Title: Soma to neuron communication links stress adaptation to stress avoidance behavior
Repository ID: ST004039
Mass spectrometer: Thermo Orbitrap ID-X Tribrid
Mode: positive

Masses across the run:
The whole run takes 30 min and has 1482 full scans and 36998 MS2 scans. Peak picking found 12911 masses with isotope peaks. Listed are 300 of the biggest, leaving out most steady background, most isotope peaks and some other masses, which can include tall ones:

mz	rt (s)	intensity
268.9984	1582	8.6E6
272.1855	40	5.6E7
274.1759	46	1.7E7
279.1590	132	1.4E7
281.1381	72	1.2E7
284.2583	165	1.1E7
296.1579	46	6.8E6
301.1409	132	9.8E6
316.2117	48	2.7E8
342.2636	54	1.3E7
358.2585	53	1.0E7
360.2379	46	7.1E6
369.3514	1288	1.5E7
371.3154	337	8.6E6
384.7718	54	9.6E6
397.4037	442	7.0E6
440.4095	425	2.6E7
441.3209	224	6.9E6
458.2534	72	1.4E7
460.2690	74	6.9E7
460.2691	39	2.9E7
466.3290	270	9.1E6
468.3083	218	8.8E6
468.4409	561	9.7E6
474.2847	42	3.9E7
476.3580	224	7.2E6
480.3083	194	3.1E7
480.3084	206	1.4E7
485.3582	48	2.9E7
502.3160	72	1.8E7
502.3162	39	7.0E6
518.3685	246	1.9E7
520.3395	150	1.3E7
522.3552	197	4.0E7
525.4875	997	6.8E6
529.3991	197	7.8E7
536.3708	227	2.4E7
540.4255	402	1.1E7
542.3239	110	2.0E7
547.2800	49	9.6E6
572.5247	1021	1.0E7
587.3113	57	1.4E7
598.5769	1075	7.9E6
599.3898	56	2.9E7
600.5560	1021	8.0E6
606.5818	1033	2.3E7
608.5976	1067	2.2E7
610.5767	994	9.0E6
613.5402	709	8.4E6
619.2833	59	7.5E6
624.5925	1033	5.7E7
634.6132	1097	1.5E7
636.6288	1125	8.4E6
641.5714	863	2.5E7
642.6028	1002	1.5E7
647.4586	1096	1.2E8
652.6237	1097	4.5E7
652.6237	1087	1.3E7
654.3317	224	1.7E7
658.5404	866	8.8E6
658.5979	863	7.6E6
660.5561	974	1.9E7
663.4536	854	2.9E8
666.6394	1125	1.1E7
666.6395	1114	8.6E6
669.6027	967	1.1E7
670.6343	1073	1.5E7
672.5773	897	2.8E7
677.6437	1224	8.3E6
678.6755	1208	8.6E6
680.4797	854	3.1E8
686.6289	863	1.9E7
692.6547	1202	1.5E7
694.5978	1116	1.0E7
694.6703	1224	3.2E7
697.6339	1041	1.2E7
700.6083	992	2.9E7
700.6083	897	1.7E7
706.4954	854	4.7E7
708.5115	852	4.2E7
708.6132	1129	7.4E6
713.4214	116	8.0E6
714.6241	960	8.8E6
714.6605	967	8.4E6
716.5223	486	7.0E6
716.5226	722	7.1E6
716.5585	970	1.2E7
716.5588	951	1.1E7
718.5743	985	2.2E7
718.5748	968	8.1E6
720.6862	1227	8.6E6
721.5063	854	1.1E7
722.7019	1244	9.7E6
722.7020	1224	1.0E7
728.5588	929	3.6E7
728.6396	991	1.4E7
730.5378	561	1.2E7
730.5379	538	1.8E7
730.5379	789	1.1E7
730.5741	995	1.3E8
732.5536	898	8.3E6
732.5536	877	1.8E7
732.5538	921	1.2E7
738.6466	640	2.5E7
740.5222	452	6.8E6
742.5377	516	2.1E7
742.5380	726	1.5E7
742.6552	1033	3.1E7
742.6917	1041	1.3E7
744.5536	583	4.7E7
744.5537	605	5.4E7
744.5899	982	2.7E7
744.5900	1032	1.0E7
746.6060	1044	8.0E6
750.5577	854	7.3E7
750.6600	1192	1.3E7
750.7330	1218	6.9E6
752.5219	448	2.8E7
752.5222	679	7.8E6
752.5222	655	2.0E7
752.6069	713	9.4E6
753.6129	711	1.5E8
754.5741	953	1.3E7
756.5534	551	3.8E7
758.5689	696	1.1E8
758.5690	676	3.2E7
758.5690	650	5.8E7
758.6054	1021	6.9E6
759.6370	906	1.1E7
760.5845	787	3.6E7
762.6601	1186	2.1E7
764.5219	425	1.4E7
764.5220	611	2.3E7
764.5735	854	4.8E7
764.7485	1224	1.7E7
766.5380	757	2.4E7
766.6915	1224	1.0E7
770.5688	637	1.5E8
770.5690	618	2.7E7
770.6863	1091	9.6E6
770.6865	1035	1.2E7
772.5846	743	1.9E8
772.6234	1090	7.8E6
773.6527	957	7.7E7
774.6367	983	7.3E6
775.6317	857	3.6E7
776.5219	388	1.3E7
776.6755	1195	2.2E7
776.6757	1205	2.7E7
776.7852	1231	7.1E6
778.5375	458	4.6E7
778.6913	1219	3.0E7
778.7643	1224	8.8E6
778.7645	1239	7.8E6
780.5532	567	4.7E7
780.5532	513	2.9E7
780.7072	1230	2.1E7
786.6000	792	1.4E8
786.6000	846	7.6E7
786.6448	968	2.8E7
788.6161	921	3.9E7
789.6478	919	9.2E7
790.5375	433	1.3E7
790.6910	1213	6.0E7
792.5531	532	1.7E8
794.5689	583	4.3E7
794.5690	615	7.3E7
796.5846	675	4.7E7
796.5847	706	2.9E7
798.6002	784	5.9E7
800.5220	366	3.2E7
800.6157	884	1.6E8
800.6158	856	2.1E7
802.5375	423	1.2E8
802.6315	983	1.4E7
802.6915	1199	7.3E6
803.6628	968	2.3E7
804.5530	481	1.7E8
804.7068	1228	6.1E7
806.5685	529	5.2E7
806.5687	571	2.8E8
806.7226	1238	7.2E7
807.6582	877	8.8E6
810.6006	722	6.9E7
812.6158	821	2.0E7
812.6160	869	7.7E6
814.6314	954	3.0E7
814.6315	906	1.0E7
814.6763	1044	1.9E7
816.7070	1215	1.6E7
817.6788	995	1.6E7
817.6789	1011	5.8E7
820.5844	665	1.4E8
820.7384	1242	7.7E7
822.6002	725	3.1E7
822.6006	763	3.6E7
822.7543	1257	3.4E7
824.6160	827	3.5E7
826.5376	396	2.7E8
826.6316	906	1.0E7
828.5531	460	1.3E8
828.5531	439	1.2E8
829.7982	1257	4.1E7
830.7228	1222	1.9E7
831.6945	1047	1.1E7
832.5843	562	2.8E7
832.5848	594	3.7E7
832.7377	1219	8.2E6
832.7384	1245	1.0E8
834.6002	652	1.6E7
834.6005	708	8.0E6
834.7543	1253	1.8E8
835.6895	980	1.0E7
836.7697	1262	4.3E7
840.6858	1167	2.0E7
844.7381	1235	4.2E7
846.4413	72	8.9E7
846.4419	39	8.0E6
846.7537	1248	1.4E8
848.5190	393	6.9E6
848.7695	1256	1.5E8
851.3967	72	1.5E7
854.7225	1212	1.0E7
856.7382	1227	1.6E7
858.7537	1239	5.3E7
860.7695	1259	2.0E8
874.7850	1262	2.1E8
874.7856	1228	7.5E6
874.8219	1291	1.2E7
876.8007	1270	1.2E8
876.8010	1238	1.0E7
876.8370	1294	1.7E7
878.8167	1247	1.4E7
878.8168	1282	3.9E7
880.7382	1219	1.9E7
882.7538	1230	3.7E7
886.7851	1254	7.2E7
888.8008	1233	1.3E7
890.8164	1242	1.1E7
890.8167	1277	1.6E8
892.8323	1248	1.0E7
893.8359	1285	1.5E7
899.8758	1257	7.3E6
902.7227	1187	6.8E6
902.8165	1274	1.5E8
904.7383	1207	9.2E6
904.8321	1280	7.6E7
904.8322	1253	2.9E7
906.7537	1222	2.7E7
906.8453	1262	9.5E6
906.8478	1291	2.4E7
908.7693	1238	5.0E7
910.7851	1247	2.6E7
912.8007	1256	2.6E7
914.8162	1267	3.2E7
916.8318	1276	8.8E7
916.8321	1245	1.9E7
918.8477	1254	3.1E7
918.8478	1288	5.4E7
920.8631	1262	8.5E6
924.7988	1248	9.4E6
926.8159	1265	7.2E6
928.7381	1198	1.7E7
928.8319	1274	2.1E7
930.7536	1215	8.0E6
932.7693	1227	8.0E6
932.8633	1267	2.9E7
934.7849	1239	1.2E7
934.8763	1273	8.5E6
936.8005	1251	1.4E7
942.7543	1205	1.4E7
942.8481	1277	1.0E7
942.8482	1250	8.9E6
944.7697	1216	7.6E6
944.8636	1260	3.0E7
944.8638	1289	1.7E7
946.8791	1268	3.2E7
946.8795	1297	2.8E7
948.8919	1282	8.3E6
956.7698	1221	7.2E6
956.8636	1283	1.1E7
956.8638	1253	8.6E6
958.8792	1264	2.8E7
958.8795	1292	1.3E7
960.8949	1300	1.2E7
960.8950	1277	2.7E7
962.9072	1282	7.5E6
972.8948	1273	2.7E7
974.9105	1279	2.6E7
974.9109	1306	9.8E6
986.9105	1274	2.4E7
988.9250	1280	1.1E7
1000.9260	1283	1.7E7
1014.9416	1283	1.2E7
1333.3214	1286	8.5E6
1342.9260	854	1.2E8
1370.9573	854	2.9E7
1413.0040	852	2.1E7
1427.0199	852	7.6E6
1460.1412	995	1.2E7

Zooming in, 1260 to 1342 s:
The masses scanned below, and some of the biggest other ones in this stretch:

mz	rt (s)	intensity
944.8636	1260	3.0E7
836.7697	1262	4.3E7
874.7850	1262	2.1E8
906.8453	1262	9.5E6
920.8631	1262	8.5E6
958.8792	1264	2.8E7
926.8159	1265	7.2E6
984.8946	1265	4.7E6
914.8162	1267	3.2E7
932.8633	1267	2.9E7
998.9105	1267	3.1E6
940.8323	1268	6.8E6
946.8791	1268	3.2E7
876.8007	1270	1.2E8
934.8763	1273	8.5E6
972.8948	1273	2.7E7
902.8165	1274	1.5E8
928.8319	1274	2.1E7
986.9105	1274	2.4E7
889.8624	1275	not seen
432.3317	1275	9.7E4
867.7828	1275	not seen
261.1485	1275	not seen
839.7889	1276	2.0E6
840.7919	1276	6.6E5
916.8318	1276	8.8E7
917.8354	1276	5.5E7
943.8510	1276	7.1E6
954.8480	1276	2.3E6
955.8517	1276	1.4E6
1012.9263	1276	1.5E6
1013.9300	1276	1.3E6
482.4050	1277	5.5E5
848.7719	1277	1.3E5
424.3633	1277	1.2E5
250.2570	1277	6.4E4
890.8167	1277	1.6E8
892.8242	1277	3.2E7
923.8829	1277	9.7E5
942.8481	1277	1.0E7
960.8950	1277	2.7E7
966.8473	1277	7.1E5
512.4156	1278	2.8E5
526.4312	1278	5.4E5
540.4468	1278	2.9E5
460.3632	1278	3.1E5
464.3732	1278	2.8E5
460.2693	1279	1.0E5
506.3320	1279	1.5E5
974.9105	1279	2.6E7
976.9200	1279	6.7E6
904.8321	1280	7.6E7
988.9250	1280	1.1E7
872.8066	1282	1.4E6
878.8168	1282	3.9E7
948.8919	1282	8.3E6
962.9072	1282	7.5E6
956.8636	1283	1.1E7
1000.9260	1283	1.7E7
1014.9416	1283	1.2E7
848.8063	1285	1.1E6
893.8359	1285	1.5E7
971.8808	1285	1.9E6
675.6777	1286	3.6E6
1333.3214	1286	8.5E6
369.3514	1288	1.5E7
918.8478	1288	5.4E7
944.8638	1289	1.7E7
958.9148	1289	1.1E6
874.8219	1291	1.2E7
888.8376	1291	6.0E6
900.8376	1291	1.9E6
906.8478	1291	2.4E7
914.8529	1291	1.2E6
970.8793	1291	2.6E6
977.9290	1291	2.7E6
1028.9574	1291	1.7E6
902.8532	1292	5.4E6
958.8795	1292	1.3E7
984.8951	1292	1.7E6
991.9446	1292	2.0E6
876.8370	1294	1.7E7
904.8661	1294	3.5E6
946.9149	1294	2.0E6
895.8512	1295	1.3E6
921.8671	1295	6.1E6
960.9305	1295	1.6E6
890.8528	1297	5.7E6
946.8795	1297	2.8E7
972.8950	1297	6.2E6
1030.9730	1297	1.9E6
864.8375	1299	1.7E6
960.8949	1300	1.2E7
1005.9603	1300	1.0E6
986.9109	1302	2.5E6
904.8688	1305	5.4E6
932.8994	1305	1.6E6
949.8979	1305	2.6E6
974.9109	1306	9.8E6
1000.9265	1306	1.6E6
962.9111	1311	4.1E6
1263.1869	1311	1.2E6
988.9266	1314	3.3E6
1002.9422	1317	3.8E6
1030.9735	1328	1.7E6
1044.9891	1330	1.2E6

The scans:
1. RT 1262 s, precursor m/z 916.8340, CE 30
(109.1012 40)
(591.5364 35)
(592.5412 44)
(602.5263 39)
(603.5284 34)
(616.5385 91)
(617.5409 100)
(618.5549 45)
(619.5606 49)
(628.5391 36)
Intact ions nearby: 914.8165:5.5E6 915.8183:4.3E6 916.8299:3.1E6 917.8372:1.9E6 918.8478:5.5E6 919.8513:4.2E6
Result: Ion formula probably C58H110NO6+.

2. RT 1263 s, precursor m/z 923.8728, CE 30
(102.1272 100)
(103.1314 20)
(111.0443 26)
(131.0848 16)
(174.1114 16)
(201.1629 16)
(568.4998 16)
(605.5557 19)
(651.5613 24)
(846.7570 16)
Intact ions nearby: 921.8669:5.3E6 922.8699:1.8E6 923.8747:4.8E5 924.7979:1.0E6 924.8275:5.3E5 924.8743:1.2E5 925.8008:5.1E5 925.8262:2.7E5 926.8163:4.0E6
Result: Ion formula C57H115N2O6+; adduct and structure open. This ion alone may not settle the call. Confidence 0.95.

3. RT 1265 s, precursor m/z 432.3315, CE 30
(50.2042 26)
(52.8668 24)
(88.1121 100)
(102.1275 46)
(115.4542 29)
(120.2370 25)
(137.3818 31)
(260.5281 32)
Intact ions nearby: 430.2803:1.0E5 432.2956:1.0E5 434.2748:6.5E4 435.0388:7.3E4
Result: Ion formula probably C23H46NO6+. This scan alone may not settle the call. Much of the strong signal is not assigned to this ion.

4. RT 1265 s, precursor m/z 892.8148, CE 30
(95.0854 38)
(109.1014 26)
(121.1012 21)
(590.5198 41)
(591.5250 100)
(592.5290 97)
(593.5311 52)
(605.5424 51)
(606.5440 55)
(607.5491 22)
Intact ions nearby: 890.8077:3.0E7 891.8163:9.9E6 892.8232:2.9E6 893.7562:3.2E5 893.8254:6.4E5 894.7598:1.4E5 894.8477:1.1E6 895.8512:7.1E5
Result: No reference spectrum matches. No confident formula. Small ions: 121.1012 C9H13+, 109.1014 C8H13+, 95.0854 C7H11+.

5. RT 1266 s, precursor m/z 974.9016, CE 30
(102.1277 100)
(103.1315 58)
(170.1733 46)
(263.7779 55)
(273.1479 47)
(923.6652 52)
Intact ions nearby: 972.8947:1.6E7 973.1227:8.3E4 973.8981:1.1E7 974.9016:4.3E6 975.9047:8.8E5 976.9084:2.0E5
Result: Ion formula probably C62H118NO6+. What was isolated is the M+2 isotope of that ion.

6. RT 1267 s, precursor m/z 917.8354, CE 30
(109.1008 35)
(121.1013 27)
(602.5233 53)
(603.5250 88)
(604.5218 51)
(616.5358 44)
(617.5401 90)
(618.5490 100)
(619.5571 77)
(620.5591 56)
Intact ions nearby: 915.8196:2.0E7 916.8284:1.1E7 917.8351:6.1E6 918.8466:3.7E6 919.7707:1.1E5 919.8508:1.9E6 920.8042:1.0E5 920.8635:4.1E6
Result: Ion formula C58H110NO6+; adduct and structure open. What was isolated is the M+1 isotope of that ion.

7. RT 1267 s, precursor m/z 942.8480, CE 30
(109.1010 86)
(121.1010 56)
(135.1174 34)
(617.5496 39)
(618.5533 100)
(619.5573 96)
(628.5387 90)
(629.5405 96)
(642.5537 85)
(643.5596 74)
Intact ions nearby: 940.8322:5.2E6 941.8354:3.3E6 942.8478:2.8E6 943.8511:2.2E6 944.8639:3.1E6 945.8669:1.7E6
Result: triacylglycerol; TG 57:4; C60H108O6; [M+NH4]+.

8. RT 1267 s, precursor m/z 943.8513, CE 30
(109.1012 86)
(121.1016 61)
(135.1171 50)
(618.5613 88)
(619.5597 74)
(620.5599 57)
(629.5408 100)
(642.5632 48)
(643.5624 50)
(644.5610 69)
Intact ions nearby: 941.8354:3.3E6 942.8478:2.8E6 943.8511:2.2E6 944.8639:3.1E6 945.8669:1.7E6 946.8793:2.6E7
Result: Ion formula C60H112NO6+; adduct and structure open. What was isolated is the M+1 isotope of that ion.

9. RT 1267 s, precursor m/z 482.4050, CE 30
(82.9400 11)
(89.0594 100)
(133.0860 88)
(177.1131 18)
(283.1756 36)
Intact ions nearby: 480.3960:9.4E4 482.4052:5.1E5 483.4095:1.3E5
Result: Ion C25H56NO7+, likely [M+NH4]+ of C25H52O7; structure open. Confidence 0.93.
Chance of each structure for C25H52O7 [M+NH4]+: CCCCCCCCCCCCCOCCOCCOCCOCCOCCOCCO, p=0.28 | CCCCCCCCCCCC(C)OCCOCCOCCOCCOCCOCCO (in silico), p=0.06 | none of these, p=0.66

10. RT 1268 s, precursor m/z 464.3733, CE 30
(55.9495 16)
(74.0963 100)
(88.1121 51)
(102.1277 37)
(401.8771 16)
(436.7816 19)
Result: Ion formula C28H50NO4+; adduct and structure open. Confidence 0.98.

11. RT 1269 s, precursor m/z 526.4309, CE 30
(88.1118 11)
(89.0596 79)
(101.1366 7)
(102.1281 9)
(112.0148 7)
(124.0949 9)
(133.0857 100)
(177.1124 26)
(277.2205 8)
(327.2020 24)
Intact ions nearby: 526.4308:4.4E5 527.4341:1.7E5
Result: Ion C27H60NO8+, likely [M+NH4]+ of C27H56O8; structure open. Confidence 0.96.
Chance of each structure for C27H56O8 [M+NH4]+: CCCCCCCCCCCCCOCCOCCOCCOCCOCCOCCOCCO, p=0.19 | CCCCCCCCCCCC(C)OCCOCCOCCOCCOCCOCCOCCO (in silico), p=0.10 | none of these, p=0.71

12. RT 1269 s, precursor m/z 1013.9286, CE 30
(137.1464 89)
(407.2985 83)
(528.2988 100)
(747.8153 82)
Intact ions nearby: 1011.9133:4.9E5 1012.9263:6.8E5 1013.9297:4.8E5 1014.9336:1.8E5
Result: Ion formula probably C65H122NO6+. What was isolated is the M+1 isotope of that ion.

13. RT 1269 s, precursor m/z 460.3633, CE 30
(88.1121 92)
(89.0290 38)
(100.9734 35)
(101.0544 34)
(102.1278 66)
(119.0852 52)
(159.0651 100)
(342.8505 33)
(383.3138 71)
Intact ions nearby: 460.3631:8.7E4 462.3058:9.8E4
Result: Ion formula C25H50NO6+; adduct and structure open. Confidence 0.96.

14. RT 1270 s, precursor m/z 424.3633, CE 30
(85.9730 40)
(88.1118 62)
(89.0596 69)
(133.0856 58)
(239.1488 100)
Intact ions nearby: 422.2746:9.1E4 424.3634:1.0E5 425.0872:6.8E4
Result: Ion formula C22H50NO6+; adduct and structure open. Confidence 0.92.

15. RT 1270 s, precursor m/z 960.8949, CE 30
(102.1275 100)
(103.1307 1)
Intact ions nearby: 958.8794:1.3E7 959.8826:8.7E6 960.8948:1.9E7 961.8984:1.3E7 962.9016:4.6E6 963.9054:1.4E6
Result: Ion formula probably C61H118NO6+. Confidence 0.72.

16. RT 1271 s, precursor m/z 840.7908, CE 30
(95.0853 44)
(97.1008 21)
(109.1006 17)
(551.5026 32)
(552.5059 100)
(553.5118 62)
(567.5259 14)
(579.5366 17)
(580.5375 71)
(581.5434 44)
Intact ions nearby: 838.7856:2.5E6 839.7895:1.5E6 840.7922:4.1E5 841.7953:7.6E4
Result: Ion formula probably C52H104NO6+. What was isolated is the M+2 isotope of that ion.

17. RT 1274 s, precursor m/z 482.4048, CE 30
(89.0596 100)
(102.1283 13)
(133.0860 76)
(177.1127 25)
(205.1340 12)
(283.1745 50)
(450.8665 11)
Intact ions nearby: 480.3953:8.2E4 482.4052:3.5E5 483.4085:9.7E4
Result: Ion C25H56NO7+, likely [M+NH4]+ of C25H52O7; structure open. Confidence 0.93. Likely class: Organooxygen compounds.
Chance of each structure for C25H52O7 [M+NH4]+: CCCCCCCCCCCCCOCCOCCOCCOCCOCCOCCO, p=0.28 | CCCCCCCCCCCC(C)OCCOCCOCCOCCOCCOCCO (in silico), p=0.06 | none of these, p=0.66

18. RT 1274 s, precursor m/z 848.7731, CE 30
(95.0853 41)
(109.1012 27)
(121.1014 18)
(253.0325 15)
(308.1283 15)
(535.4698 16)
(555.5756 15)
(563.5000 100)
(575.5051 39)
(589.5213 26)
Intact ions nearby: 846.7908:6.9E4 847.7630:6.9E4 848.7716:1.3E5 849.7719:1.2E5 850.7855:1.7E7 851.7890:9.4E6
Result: Lipid: TG 50:2 (C53H98O6, [M+NH4]+).

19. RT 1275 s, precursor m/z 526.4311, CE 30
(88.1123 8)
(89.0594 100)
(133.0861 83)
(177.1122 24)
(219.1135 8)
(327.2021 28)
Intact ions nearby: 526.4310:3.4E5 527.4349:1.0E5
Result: Ion C27H60NO8+, likely [M+NH4]+ of C27H56O8; structure open. Confidence 0.98. Likely class: Organooxygen compounds.
Chance of each structure for C27H56O8 [M+NH4]+: CCCCCCCCCCCCCOCCOCCOCCOCCOCCOCCOCCO, p=0.19 | CCCCCCCCCCCC(C)OCCOCCOCCOCCOCCOCCOCCO (in silico), p=0.10 | none of these, p=0.71

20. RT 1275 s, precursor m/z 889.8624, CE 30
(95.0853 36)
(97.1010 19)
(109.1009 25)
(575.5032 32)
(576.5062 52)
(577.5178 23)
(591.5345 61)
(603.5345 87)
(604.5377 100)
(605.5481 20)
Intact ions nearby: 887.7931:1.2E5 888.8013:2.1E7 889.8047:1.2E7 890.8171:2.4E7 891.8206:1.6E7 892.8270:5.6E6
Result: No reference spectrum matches. No confident formula. Small ions: 109.1009 C8H13+, 97.1010 C7H13+, 95.0853 C7H11+.

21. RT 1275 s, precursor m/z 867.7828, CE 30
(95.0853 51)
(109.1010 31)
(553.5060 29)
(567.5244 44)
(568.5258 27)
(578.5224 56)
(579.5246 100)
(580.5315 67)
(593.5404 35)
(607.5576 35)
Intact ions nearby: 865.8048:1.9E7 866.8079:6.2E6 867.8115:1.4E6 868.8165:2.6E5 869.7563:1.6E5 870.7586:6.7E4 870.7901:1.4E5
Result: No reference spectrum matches. No confident formula. Small ions: 109.1010 C8H13+, 95.0853 C7H11+.

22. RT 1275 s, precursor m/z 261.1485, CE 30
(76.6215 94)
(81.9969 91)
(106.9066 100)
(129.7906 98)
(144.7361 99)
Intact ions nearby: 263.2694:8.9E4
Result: Ion formula probably C16H21O3+. This ion alone may not settle the call. Much of the strong signal is not assigned to this ion.

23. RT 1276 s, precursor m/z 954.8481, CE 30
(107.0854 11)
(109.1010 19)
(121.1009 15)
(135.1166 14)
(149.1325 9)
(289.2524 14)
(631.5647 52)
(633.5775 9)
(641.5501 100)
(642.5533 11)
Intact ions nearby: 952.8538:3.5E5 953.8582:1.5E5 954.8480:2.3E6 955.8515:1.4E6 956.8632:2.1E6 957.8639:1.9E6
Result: triacylglycerol; TG 58:5; C61H108O6; [M+NH4]+.

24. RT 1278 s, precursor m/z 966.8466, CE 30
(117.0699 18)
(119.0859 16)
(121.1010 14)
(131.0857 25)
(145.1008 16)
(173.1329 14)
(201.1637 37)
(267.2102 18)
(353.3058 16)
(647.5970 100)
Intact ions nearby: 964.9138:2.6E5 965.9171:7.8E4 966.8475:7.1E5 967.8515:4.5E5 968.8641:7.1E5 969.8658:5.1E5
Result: Ion C62H112NO6+, likely [M+NH4]+ of C62H108O6; structure open. Confidence 1.00.

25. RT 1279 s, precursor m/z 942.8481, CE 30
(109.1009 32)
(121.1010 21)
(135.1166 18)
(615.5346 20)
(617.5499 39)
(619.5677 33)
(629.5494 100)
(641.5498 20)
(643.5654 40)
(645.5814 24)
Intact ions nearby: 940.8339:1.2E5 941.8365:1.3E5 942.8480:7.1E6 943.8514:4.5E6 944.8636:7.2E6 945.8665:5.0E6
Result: triacylglycerol; TG 57:4; C60H108O6; [M+NH4]+.

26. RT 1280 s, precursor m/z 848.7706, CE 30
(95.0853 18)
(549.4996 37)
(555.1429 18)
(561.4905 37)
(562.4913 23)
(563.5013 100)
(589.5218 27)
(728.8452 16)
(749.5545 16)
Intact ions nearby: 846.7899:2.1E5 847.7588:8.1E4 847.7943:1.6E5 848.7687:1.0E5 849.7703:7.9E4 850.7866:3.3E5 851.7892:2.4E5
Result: Ion formula C53H102NO6+; adduct and structure open. This scan alone may not settle the call.

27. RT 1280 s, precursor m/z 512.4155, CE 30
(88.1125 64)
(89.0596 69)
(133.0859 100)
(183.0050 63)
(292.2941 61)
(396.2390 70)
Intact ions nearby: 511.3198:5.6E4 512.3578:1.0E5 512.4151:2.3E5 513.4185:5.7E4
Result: Ion formula probably C26H58NO8+. Confidence 0.55.

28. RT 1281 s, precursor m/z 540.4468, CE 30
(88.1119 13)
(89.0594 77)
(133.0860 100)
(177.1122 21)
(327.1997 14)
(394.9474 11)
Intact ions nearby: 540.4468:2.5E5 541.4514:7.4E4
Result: [M+NH4]+ of C28H58O8; a weak lead is CCCCCCCCCCCCCCOCCOCCOCCOCCOCCOCCOCCO or something close to it. Confidence 0.59.

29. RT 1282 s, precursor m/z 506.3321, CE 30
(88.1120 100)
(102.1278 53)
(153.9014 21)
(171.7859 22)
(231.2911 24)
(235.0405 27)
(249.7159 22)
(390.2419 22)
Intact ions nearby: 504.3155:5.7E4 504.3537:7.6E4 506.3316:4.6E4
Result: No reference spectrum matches. Ranked ion formulas (unconfirmed): C25H48NO9+ 0.19. Small ions: 102.1278 C6H16N+, 88.1120 C5H14N+.

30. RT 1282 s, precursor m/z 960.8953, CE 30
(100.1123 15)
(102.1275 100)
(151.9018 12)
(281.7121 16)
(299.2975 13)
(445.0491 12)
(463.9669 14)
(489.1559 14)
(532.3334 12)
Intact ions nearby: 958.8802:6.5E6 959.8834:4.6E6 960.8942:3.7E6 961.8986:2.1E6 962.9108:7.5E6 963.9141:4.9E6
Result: Ion formula probably C61H118NO6+. Confidence 0.75.

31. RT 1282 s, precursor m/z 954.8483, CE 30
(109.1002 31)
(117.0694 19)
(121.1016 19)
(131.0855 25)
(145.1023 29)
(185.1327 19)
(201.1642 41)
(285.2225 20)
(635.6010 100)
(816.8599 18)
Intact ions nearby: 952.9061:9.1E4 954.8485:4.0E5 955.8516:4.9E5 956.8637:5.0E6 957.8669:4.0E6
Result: Ion formula C61H112NO6+; adduct and structure open. Confidence 1.00.

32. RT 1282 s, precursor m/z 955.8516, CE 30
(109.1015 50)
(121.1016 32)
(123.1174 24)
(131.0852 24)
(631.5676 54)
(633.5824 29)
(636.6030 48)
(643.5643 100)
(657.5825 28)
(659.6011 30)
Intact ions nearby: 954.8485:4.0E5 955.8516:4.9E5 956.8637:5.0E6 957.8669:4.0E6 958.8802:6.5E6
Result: Ion formula C61H112NO6+; adduct and structure open. What was isolated is the M+1 isotope of that ion. Confidence 0.96.

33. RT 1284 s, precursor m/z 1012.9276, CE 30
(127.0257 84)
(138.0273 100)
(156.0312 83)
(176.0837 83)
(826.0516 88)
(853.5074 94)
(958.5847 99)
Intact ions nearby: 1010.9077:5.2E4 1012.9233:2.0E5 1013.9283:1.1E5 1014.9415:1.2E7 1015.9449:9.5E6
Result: Ion formula probably C65H122NO6+. This scan alone may not settle the call. Much of the strong signal is not assigned to this ion.

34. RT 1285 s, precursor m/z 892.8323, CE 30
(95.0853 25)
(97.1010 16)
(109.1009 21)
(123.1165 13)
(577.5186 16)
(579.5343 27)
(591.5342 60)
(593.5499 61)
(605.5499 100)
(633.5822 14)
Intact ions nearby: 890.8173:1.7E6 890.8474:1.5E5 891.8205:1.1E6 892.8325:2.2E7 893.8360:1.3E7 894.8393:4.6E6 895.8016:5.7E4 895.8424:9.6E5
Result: Lipid: TG 53:1 (C56H106O6, [M+NH4]+). Sum composition; the individual chains are not resolved.

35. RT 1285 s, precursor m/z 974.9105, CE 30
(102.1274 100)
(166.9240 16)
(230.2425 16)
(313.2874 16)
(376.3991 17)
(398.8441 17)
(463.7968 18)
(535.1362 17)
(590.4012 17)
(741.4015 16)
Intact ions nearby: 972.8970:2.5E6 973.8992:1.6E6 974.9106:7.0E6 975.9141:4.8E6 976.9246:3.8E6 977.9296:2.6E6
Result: Ion formula probably C62H120NO6+. Much of the strong signal is not assigned to this ion.

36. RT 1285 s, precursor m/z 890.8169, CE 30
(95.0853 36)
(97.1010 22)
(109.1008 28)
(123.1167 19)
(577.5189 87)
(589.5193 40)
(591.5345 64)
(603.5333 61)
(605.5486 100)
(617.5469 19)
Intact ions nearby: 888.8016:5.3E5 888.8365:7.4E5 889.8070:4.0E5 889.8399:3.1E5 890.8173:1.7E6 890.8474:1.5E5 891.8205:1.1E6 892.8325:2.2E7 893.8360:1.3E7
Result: triacylglycerol; TG 53:2; C56H104O6; [M+NH4]+.

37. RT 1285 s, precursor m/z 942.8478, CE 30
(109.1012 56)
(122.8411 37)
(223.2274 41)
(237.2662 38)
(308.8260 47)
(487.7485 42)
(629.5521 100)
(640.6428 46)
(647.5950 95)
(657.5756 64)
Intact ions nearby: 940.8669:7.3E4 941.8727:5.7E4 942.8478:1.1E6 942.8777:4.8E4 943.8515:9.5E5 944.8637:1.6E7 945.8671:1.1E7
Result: Ion formula probably C60H112NO6+.

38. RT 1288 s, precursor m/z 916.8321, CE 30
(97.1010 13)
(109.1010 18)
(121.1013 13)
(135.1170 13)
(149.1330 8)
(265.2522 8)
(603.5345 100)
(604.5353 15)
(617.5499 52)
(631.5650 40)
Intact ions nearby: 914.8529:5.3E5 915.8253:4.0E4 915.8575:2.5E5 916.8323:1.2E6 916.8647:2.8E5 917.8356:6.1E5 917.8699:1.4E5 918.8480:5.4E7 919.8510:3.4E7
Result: triacylglycerol; TG 55:3; C58H106O6; [M+NH4]+. Sum composition; the individual chains are not resolved.

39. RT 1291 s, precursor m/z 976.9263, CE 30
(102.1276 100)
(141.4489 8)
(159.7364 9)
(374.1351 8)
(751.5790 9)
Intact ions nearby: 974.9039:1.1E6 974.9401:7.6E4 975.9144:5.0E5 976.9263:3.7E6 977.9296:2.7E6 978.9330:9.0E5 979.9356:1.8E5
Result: Ion formula probably C62H122NO6+. Confidence 0.62.

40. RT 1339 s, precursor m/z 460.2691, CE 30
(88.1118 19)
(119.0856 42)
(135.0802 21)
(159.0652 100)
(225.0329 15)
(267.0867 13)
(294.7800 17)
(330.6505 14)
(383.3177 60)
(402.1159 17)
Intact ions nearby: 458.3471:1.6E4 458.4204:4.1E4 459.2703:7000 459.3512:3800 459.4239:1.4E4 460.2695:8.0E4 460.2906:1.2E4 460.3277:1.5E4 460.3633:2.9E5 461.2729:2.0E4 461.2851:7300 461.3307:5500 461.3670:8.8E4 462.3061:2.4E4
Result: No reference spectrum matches. No confident formula. Small ions: 159.0652 C7H11O4+, 135.0802 C9H11O+, 119.0856 C9H11+, 88.1118 C5H14N+. The spectrum may be mixed.

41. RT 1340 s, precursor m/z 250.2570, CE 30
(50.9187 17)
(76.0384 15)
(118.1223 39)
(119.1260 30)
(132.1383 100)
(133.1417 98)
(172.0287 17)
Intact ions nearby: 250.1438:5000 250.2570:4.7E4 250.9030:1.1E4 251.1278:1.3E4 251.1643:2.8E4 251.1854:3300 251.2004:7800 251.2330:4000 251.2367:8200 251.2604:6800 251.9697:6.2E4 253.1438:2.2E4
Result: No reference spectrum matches. No confident formula.

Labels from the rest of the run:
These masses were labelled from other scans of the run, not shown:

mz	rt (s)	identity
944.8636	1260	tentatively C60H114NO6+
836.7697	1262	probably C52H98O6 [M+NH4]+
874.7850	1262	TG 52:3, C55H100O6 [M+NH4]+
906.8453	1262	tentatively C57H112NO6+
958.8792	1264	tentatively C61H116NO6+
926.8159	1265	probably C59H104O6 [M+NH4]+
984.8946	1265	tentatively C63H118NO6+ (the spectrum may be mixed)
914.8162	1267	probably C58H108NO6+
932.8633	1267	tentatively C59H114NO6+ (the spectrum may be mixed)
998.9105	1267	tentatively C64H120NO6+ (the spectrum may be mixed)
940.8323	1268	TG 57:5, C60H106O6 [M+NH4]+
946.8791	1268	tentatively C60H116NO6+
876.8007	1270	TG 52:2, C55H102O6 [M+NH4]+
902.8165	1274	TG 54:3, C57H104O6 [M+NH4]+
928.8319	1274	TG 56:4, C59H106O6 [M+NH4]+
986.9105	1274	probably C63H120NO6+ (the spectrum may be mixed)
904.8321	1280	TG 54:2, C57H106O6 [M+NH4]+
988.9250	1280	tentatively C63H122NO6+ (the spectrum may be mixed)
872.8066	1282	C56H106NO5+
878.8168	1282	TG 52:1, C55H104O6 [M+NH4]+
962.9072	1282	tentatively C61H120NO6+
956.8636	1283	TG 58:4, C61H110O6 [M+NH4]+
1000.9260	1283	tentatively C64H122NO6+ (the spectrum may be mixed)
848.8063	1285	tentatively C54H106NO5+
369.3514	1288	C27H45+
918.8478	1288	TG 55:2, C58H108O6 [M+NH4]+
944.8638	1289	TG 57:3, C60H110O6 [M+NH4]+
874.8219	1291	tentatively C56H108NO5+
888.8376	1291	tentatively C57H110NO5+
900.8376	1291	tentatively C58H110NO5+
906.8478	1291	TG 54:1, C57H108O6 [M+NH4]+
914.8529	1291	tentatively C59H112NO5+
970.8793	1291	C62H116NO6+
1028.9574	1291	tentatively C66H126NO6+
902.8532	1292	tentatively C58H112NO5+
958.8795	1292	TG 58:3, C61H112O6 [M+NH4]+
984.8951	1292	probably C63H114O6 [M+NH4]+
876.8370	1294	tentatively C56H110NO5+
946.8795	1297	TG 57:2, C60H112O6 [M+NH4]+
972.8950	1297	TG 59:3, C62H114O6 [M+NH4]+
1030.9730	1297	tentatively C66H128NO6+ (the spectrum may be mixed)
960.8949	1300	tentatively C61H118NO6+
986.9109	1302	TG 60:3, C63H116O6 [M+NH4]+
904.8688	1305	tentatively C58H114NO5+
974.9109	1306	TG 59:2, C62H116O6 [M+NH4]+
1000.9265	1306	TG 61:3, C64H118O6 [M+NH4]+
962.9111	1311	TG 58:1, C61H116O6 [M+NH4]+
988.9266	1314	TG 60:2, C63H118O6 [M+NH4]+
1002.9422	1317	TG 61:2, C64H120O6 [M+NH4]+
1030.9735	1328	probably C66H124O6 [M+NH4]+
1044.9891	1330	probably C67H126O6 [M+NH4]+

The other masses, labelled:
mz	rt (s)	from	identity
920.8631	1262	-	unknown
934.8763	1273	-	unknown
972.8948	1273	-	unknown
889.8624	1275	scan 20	unknown
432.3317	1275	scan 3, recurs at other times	tentatively C23H46NO6+ (the spectrum may be mixed) (perhaps background, or a peak's tail)
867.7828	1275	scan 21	unknown
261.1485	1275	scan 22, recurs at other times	tentatively C16H21O3+ (the spectrum may be mixed) (not in the survey scan, so doubtful) (perhaps background, or a peak's tail)
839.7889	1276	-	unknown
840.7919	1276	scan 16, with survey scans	probably an isotope peak of 839.7889
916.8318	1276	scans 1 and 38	TG 55:3, C58H106O6 [M+NH4]+
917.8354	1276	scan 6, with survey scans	probably an isotope peak of 916.8318
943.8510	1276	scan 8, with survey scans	probably an isotope peak of 942.8481
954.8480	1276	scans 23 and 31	TG 58:5, C61H108O6 [M+NH4]+
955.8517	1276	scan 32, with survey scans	probably an isotope peak of 954.8480
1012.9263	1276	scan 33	tentatively C65H122NO6+ (the spectrum may be mixed)
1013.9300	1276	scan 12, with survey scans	probably an isotope peak of 1012.9263
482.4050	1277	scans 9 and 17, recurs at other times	probably C25H52O7 [M+NH4]+ (perhaps background, or a peak's tail)
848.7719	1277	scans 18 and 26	TG 50:2, C53H98O6 [M+NH4]+
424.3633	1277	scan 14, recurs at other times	C22H50NO6+ (perhaps background, or a peak's tail)
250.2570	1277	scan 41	unknown
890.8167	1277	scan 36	TG 53:2, C56H104O6 [M+NH4]+
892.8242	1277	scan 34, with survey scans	probably an isotope peak of 890.8167, and not the ion that its scan alone suggests
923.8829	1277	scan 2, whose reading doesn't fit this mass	unknown
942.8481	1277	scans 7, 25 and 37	TG 57:4, C60H108O6 [M+NH4]+
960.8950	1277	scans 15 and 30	tentatively C61H118NO6+
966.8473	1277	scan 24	probably C62H108O6 [M+NH4]+
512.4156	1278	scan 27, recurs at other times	tentatively C26H58NO8+ (perhaps background, or a peak's tail)
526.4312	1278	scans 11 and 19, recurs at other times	probably C27H56O8 [M+NH4]+ (perhaps background, or a peak's tail)
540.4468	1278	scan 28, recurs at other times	tentatively CCCCCCCCCCCCCCOCCOCCOCCOCCOCCOCCOCCO or an isomer, C28H58O8 [M+NH4]+, usually a lab contaminant (perhaps background, or a peak's tail)
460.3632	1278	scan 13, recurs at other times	C25H50NO6+ (perhaps background, or a peak's tail)
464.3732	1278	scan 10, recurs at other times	C28H50NO4+ (perhaps background, or a peak's tail)
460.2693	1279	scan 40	unknown
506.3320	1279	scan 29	unknown
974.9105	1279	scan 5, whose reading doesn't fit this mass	unknown
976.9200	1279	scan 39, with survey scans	probably an isotope peak of 974.9105, and not the ion that its scan alone suggests
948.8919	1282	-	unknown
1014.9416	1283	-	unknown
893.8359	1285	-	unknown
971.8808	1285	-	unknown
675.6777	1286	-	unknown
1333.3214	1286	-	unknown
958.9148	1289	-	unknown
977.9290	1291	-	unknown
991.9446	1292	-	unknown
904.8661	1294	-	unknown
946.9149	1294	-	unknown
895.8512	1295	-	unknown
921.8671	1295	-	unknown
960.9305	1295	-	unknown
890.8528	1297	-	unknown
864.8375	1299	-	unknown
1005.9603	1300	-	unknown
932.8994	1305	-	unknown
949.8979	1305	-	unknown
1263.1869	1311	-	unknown